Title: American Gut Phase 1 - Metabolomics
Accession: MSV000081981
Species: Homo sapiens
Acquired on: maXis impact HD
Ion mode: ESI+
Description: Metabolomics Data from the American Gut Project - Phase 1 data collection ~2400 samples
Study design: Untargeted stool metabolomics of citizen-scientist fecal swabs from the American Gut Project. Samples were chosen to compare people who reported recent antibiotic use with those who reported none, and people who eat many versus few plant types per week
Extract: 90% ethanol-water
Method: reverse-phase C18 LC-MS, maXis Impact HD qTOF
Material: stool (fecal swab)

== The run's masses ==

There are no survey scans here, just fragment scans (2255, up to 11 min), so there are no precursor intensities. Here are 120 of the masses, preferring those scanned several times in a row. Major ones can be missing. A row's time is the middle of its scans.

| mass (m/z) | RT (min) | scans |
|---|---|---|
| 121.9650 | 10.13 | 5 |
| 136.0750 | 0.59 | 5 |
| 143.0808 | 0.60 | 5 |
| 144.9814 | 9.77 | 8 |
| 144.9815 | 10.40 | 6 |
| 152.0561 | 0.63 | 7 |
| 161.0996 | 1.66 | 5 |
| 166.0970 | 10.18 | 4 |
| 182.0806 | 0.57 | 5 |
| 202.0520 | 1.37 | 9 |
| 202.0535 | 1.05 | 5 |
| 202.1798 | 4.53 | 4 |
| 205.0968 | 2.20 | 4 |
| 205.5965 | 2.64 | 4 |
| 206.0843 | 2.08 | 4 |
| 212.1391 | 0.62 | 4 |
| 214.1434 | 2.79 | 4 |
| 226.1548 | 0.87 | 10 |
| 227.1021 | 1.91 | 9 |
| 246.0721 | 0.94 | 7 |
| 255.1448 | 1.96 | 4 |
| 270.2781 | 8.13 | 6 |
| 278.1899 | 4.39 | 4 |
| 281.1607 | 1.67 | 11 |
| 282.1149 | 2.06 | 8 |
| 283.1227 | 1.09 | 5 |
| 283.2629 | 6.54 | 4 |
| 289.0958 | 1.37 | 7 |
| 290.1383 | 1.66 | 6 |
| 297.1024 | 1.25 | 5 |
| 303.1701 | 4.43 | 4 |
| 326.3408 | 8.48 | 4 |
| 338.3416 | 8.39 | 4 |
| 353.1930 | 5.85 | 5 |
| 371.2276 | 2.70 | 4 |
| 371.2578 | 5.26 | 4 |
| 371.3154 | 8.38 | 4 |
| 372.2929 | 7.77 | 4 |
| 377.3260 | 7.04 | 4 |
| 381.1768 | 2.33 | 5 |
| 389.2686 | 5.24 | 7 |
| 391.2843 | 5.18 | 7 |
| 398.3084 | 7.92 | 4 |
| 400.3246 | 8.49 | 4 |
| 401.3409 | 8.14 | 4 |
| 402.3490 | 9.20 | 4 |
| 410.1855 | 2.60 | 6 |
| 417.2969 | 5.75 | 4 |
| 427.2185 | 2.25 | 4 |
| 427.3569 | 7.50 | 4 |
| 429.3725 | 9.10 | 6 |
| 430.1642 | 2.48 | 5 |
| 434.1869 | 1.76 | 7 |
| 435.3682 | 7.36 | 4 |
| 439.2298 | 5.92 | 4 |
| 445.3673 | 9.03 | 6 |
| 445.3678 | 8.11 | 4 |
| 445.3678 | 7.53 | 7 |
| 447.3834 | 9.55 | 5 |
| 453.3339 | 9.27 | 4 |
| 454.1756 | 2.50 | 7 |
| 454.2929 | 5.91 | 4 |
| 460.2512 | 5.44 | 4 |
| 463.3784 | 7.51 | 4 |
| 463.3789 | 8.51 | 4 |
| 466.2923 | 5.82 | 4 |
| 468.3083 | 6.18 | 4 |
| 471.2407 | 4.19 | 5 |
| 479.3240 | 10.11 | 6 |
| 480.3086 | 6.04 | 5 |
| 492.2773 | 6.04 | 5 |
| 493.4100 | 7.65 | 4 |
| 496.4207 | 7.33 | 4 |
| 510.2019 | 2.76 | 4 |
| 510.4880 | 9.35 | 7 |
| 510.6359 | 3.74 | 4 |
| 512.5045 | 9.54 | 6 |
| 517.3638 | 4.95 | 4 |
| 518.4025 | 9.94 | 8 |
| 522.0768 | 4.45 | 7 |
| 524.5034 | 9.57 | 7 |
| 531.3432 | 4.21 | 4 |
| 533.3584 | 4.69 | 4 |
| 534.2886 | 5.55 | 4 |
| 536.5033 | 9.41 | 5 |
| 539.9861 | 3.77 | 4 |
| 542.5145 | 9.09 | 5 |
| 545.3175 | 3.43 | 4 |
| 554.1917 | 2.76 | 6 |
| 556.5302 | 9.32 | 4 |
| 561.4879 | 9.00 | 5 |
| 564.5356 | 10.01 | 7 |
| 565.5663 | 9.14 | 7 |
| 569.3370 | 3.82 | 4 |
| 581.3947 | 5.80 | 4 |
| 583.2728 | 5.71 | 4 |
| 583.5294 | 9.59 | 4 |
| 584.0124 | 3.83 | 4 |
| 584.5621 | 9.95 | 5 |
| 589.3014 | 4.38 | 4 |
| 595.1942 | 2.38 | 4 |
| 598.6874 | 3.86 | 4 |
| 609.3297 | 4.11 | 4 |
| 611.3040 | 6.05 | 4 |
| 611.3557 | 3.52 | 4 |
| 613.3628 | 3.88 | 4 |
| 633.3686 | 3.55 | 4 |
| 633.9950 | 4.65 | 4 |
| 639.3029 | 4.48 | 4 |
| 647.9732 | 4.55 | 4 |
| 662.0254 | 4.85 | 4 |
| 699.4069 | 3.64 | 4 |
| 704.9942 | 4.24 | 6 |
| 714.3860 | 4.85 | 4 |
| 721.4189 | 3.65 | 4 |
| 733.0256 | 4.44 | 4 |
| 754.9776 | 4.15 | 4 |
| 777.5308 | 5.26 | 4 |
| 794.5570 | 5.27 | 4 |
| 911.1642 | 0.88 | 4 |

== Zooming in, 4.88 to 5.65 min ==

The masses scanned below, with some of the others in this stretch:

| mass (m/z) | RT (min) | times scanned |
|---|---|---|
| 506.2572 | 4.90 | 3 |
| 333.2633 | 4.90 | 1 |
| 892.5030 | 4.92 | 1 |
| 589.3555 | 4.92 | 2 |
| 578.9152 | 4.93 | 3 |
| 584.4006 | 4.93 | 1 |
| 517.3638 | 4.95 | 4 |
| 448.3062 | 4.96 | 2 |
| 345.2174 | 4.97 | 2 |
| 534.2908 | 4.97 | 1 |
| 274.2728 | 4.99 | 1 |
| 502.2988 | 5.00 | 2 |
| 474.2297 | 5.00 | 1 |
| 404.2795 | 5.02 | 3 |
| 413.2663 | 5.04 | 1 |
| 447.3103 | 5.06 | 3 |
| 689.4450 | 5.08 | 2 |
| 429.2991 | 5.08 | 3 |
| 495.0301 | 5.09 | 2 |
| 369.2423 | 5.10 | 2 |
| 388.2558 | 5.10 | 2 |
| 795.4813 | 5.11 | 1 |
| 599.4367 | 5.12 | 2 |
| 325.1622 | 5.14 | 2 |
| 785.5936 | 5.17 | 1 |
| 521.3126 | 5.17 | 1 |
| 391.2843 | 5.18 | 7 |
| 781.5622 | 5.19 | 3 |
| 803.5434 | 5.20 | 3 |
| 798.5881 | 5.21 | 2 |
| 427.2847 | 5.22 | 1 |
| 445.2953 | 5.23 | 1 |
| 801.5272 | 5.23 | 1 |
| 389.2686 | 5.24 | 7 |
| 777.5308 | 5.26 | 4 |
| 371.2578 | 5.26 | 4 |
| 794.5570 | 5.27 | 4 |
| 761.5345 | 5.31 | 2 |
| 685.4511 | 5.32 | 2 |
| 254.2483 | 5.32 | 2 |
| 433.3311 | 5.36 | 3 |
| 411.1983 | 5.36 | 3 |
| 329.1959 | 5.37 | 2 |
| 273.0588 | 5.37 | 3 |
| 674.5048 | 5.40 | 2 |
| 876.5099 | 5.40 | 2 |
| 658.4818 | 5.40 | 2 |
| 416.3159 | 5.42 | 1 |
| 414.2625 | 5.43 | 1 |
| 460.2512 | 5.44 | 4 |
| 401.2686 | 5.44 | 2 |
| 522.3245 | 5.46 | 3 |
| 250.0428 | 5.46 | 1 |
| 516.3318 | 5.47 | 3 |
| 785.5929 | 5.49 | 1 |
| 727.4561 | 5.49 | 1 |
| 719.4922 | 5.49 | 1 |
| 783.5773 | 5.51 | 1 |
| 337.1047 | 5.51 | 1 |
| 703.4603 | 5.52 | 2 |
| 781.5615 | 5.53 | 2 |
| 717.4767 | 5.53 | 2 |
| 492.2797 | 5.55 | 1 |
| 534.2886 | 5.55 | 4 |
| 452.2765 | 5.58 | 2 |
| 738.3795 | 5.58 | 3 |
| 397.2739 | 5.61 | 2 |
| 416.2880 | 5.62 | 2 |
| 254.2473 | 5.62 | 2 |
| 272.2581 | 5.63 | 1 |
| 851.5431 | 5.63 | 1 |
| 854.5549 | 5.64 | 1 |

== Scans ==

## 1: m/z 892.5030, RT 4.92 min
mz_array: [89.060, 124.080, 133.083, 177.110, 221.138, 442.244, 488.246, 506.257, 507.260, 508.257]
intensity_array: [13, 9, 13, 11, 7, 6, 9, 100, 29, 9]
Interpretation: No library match. Formula: undetermined. Fragments with one fitting formula: 89.060 C4H9O2+.

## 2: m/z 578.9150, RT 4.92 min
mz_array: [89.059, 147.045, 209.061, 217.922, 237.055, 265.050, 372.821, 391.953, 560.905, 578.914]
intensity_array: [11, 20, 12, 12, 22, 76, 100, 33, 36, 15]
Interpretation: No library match. Formula: undetermined. Neutral losses: H2O to 560.905. Fragments with one fitting formula: 89.059 C4H9O2+.

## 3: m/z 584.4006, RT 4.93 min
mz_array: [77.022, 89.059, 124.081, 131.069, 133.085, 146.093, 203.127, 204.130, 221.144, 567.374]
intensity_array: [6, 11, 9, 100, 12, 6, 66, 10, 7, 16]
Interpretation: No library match. Formula: undetermined. Neutral losses: NH3 to 567.374. Fragments with one fitting formula: 89.059 C4H9O2+, 77.022 C2H5O3+.

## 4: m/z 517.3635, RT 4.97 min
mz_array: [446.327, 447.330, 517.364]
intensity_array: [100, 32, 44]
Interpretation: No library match. Formula candidates: C30H49N2O5+ 0.24.

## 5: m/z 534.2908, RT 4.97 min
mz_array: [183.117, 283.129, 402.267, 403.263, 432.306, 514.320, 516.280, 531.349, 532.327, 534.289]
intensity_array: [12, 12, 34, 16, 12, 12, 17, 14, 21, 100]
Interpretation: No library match. Formula: undetermined. Neutral losses: H2O to 516.280.

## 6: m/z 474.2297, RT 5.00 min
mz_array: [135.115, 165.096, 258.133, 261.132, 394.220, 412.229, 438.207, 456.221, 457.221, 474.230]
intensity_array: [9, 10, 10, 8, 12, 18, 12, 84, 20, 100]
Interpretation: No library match. Formula candidates: C20H37NNaO10+ 0.74. The first would be C20H37NO10 as [M+Na]+. Assuming C20H37NNaO10+: fragment formulas: 456.221 C20H35NNaO9+, 412.229 C19H35NNaO7+, 394.220 C19H33NNaO6+, 261.132 C12H21O6+, 258.133 C12H20NO5+. Neutral losses: 2 H2O to 438.207.

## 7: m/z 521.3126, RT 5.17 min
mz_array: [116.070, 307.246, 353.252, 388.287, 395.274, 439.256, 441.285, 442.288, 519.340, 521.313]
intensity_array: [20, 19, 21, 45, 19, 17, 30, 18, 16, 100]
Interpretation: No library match. Formula: undetermined. Fragments with one fitting formula: 116.070 C5H10NO2+.

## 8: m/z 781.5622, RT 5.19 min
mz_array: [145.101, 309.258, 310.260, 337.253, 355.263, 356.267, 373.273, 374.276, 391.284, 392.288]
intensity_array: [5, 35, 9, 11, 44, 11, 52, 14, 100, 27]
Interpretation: The ion is C48H77O8+. (p = 1.00).
Peak formulas, by exact mass: 145.101 C11H13+; 309.258 C23H33+; 337.253 C24H33O+; 355.263 C24H35O2+; 373.273 C24H37O3+; 391.284 C24H39O4+

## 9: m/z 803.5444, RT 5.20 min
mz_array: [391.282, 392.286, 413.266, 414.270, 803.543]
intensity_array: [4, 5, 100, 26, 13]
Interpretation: The ion is C48H76NaO8+. (p = 1.00)

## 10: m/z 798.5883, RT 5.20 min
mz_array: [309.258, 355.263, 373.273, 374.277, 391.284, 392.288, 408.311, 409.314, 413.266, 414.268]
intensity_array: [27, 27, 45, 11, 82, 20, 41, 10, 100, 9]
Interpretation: The ion is C48H80NO8+. Another ion of the same compound would help confirm this. (p = 0.95).
Peak formulas, by exact mass: 309.258 C23H33+; 355.263 C24H35O2+; 373.273 C24H37O3+; 391.284 C24H39O4+; 408.311 C24H42NO4+; 413.266 C26H37O4+

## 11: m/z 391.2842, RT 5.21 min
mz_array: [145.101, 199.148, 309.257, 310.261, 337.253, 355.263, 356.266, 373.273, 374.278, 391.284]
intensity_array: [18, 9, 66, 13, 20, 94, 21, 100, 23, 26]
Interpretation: Putatively 12-Ketolithocholic acid (C24H38O4, [M+H]+): C1CC(O)CC2CCC3C(CC(=O)C4(C)C(C(C)CCC(=O)O)CCC34)C12C.
Peak formulas, by exact mass: 145.101 C11H13+; 199.148 C15H19+; 309.257 C23H33+; 337.253 C24H33O+ loss of 3 H2O; 355.263 C24H35O2+ loss of 2 H2O; 373.273 C24H37O3+ loss of H2O; 391.284 precursor

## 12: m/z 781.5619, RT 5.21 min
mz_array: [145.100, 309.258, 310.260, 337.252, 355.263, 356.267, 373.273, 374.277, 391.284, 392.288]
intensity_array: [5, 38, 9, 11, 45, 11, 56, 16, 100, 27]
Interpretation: Elutes with scan 11, and the two masses fit one molecule, C24H38O4, as [M+H]+ there and [2M+H]+ here. The ion is then C48H77O8+.
Peak formulas, by exact mass: 145.100 C11H13+; 309.258 C23H33+; 337.252 C24H33O+; 355.263 C24H35O2+; 373.273 C24H37O3+; 391.284 C24H39O4+

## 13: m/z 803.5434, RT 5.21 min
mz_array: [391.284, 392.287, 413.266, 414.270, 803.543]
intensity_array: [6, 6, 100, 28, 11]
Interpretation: Appears at about the same time as scan 11, and together they fit one molecule, C24H38O4, as [M+H]+ there and [2M+Na]+ here. That would make the ion C48H76NaO8+.
Peak formulas, by exact mass: 391.284 C24H39O4+; 803.543 precursor

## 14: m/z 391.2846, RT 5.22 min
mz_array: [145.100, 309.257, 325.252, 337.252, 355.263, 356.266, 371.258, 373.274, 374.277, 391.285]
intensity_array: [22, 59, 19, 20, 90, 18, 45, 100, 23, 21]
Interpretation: Level 3: C24H38O4 | [M+H]+ | 12-Ketolithocholic acid or isomer | CC(CCC(=O)O)C1CCC2C3CCC4CC(O)CCC4(C)C3CC(=O)C12C.
Peak formulas, by exact mass: 145.100 C11H13+; 309.257 C23H33+; 337.252 C24H33O+ loss of 3 H2O; 355.263 C24H35O2+ loss of 2 H2O; 373.274 C24H37O3+ loss of H2O; 391.285 precursor

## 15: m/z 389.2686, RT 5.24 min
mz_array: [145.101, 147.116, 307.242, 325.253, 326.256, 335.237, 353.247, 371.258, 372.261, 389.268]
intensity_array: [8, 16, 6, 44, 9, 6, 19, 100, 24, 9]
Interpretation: The ion is C24H37O4+. (p = 1.00). Class: Steroids and steroid derivatives.
Peak formulas, by exact mass: 145.101 C11H13+; 147.116 C11H15+; 307.242 C23H31+; 325.253 C23H33O+ loss of CH2O2 + H2O; 335.237 C24H31O+ loss of 3 H2O; 353.247 C24H33O2+ loss of 2 H2O; 371.258 C24H35O3+ loss of H2O; 389.268 precursor

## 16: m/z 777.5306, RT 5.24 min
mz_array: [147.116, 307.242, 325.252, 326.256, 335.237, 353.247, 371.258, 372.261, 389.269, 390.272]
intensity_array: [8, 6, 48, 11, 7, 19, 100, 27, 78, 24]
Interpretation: The ion is C48H73O8+. (p = 1.00).
Peak formulas, by exact mass: 147.116 C11H15+; 307.242 C23H31+; 325.252 C23H33O+; 335.237 C24H31O+; 353.247 C24H33O2+; 371.258 C24H35O3+; 389.269 C24H37O4+

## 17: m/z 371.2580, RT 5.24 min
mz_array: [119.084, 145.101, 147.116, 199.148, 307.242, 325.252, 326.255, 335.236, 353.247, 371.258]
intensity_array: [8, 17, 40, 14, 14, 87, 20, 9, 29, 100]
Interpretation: The ion is C24H35O3+. (p = 1.00). Class: Steroids and steroid derivatives.
Peak formulas, by exact mass: 145.101 C11H13+; 147.116 C11H15+; 199.148 C15H19+; 307.242 C23H31+ loss of CH2O2 + H2O; 325.252 C23H33O+ loss of CH2O2; 335.236 C24H31O+ loss of 2 H2O; 353.247 C24H33O2+ loss of H2O; 371.258 precursor

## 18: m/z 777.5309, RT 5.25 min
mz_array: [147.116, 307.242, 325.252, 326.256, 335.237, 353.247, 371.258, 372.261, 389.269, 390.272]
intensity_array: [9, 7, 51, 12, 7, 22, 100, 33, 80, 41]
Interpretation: The ion is C48H73O8+. (p = 1.00). Class: Steroids and steroid derivatives.
Peak formulas, by exact mass: 147.116 C11H15+; 307.242 C23H31+; 325.252 C23H33O+; 335.237 C24H31O+; 353.247 C24H33O2+; 371.258 C24H35O3+; 389.269 C24H37O4+

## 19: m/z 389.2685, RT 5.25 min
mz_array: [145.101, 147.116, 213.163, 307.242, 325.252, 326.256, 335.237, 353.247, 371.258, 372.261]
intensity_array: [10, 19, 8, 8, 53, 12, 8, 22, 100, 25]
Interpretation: The ion is C24H37O4+. (p = 1.00).
Peak formulas, by exact mass: 145.101 C11H13+; 147.116 C11H15+; 213.163 C16H21+; 307.242 C23H31+; 325.252 C23H33O+ loss of CH2O2 + H2O; 335.237 C24H31O+ loss of 3 H2O; 353.247 C24H33O2+ loss of 2 H2O; 371.258 C24H35O3+ loss of H2O

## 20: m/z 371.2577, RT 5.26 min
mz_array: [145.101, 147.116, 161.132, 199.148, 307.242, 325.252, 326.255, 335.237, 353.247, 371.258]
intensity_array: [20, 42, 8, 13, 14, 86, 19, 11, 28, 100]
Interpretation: The ion is C24H35O3+. (p = 1.00).
Peak formulas, by exact mass: 145.101 C11H13+; 147.116 C11H15+; 161.132 C12H17+; 199.148 C15H19+; 307.242 C23H31+ loss of CH2O2 + H2O; 325.252 C23H33O+ loss of CH2O2; 335.237 C24H31O+ loss of 2 H2O; 353.247 C24H33O2+ loss of H2O; 371.258 precursor

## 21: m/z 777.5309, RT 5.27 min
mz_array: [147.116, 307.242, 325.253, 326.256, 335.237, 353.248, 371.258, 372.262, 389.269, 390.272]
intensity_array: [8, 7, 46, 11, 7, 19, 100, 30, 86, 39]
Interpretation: The ion is C48H73O8+. (p = 1.00).
Peak formulas, by exact mass: 147.116 C11H15+; 307.242 C23H31+; 325.253 C23H33O+; 335.237 C24H31O+; 353.248 C24H33O2+; 371.258 C24H35O3+; 389.269 C24H37O4+

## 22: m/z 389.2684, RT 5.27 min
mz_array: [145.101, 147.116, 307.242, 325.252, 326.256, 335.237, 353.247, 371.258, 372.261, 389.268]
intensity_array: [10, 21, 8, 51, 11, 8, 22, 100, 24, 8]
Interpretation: The ion is C24H37O4+. (p = 1.00).
Peak formulas, by exact mass: 145.101 C11H13+; 147.116 C11H15+; 307.242 C23H31+; 325.252 C23H33O+ loss of CH2O2 + H2O; 335.237 C24H31O+ loss of 3 H2O; 353.247 C24H33O2+ loss of 2 H2O; 371.258 C24H35O3+ loss of H2O; 389.268 precursor

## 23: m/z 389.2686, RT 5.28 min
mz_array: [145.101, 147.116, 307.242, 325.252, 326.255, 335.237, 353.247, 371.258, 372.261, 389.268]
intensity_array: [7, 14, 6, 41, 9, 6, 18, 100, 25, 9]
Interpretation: The ion is C24H37O4+. (p = 1.00). Class: Steroids and steroid derivatives.
Peak formulas, by exact mass: 145.101 C11H13+; 147.116 C11H15+; 307.242 C23H31+; 325.252 C23H33O+ loss of CH2O2 + H2O; 335.237 C24H31O+ loss of 3 H2O; 353.247 C24H33O2+ loss of 2 H2O; 371.258 C24H35O3+ loss of H2O; 389.268 precursor

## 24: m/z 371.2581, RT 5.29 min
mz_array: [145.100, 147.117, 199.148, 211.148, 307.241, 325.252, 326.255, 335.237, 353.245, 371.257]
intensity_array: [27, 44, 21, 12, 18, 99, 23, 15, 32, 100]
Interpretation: The ion is C24H35O3+. (p = 1.00).
Peak formulas, by exact mass: 145.100 C11H13+; 147.117 C11H15+; 199.148 C15H19+; 211.148 C16H19+; 307.241 C23H31+ loss of CH2O2 + H2O; 325.252 C23H33O+ loss of CH2O2; 335.237 C24H31O+ loss of 2 H2O; 353.245 C24H33O2+ loss of H2O; 371.257 precursor

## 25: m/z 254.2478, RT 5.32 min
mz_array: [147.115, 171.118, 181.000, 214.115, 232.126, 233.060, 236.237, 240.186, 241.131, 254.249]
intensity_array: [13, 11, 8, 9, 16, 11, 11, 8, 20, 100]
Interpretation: Ion formula probably C16H32NO+.

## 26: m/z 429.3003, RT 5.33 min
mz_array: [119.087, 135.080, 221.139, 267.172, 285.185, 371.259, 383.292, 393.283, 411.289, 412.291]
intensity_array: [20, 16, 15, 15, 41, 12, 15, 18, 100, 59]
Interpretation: The ion is C27H41O4+. (p = 0.98).
Peak formulas, by exact mass: 135.080 C9H11O+; 285.185 C19H25O2+; 371.259 C24H35O3+ loss of C3H6O; 383.292 C26H39O2+ loss of CH2O2; 411.289 C27H39O3+ loss of H2O

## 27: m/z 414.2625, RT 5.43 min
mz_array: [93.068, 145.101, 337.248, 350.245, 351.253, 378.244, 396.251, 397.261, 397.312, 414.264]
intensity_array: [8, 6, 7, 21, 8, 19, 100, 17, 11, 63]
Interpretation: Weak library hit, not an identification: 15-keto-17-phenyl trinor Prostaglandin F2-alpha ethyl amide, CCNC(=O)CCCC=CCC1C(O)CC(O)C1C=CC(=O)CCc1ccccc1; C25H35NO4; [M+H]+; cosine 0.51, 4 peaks. Formula: undetermined. Neutral losses: H2O to 396.251, CH2O2 + H2O to 350.245. Fragments with one fitting formula: 145.101 C11H13+.

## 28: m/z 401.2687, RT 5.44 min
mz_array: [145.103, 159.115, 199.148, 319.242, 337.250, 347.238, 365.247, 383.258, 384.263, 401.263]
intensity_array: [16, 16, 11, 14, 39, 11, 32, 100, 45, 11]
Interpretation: The ion is C25H37O4+. (p = 0.97).
Peak formulas, by exact mass: 199.148 C15H19+; 319.242 C24H31+; 337.250 C24H33O+ loss of CH2O2 + H2O; 365.247 C25H33O2+ loss of 2 H2O; 383.258 C25H35O3+ loss of H2O; 401.263 precursor

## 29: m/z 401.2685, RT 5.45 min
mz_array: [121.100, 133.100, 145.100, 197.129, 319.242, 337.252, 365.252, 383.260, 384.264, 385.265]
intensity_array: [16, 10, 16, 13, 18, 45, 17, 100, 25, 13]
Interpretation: The ion is C25H37O4+. A better scan would help confirm this.

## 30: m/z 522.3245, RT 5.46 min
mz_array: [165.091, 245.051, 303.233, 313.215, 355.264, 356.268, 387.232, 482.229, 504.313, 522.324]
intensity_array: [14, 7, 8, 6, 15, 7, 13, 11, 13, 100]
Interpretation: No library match. Formula: undetermined. Neutral losses: H2O to 504.313.

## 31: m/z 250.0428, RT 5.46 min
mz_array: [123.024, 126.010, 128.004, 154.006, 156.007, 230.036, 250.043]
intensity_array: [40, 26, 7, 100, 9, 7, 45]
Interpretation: Ion C13H10ClFNO+, likely [M+H]+ of C13H9ClFNO; structure open.

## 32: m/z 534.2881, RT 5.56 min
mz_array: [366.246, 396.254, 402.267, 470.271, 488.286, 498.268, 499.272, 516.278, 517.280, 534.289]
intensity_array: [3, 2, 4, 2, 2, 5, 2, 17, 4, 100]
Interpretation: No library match. Formula: undetermined. Neutral losses: H2O to 516.278, 2 H2O to 498.268, CH2O2 + H2O to 470.271.

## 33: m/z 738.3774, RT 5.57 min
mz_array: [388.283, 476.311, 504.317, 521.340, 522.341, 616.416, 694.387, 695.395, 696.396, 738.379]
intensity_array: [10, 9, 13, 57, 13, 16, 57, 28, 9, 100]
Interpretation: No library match. Formula: undetermined. Neutral losses: CO2 to 694.387.

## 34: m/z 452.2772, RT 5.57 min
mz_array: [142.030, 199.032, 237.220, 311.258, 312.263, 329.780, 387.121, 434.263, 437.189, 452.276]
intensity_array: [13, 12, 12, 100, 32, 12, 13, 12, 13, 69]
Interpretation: Fragments are those of a lysophosphatidylethanolamine. Mass fits LPE 16:1, C21H42NO7P, as [M+H]+.
Peak formulas, by exact mass: 237.220 C16H29O+; 311.258 C19H35O3+; 434.263 C21H41NO6P+ loss of H2O; 452.276 precursor

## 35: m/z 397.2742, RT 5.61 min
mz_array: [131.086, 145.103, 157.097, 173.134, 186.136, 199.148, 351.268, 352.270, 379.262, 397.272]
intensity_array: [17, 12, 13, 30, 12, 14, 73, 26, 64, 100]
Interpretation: The ion is C26H37O3+. (p = 0.95).
Peak formulas, by exact mass: 131.086 C10H11+; 199.148 C15H19+; 351.268 C25H35O+ loss of CH2O2; 379.262 C26H35O2+ loss of H2O; 397.272 precursor

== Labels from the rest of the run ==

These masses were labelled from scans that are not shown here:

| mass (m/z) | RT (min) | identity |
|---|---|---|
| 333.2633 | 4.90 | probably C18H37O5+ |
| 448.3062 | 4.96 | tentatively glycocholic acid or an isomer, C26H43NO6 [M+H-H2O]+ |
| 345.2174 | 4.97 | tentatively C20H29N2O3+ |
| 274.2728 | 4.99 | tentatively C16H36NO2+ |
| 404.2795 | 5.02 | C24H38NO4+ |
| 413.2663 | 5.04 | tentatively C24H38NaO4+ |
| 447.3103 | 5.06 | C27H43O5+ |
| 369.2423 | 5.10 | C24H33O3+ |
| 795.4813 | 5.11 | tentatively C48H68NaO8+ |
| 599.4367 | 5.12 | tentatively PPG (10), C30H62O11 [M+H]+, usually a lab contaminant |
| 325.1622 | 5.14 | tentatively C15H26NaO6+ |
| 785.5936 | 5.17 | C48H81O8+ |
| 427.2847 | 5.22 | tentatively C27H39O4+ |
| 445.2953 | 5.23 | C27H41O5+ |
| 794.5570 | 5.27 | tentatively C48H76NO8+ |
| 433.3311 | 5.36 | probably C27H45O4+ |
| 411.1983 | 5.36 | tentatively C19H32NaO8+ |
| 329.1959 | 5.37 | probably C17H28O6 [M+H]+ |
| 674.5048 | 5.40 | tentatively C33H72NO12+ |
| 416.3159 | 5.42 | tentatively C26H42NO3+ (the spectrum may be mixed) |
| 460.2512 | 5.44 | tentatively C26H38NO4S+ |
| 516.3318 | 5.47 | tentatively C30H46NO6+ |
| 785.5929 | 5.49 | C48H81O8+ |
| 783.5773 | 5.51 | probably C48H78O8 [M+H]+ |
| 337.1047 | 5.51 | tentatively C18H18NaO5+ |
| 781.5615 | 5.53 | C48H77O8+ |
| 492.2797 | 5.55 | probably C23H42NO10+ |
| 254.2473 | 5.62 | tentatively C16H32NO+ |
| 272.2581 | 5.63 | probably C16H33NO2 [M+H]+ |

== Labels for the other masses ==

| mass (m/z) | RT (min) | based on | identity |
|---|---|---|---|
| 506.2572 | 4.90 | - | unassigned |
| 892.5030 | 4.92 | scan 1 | unassigned |
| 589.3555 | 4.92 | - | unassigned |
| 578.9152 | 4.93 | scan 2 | unassigned |
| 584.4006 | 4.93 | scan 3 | unassigned |
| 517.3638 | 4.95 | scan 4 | unassigned |
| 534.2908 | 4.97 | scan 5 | unassigned |
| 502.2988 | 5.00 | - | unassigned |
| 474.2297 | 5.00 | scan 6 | unassigned |
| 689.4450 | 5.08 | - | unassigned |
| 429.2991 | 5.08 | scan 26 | C27H41O4+ |
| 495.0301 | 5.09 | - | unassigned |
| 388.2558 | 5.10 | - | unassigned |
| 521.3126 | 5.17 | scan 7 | unassigned |
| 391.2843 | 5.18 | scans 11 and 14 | putatively 12-Ketolithocholic acid, C24H38O4 [M+H]+ |
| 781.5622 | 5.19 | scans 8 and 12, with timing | probably [2M+H]+ of the molecule that gives 391.2843 (putatively 12-Ketolithocholic acid) |
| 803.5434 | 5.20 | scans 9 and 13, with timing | probably [2M+Na]+ of the molecule that gives 391.2843 (putatively 12-Ketolithocholic acid) |
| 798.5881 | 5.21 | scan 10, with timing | probably [2M+NH4]+ of the molecule that gives 391.2843 (putatively 12-Ketolithocholic acid) |
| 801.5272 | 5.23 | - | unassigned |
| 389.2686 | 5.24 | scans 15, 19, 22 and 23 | C24H37O4+ |
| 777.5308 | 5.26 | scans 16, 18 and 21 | C48H73O8+ |
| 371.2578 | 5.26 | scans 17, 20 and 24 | C24H35O3+ |
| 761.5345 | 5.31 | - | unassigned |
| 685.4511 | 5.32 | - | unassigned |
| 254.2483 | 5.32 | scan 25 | tentatively C16H32NO+ |
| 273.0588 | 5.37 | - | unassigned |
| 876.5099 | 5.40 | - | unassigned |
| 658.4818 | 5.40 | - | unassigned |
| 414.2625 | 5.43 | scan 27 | unassigned |
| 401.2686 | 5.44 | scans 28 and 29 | C25H37O4+ |
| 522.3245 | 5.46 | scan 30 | unassigned |
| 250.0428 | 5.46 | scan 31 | probably C13H9ClFNO [M+H]+ |
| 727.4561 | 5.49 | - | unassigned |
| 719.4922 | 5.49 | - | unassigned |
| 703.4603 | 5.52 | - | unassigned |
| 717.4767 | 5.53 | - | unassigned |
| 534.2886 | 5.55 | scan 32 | unassigned |
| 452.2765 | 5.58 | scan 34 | LPE 16:1, C21H42NO7P [M+H]+ |
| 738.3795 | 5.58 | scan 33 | unassigned |
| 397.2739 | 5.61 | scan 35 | C26H37O3+ |
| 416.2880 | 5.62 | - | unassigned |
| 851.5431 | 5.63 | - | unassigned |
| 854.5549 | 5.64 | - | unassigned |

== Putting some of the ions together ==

- At 5.18 min, 4 masses probably come from one molecule, putatively 12-Ketolithocholic acid (C24H38O4): 391.2843 [M+H]+, 781.5622 [2M+H]+, 803.5434 [2M+Na]+ and 798.5881 [2M+NH4]+.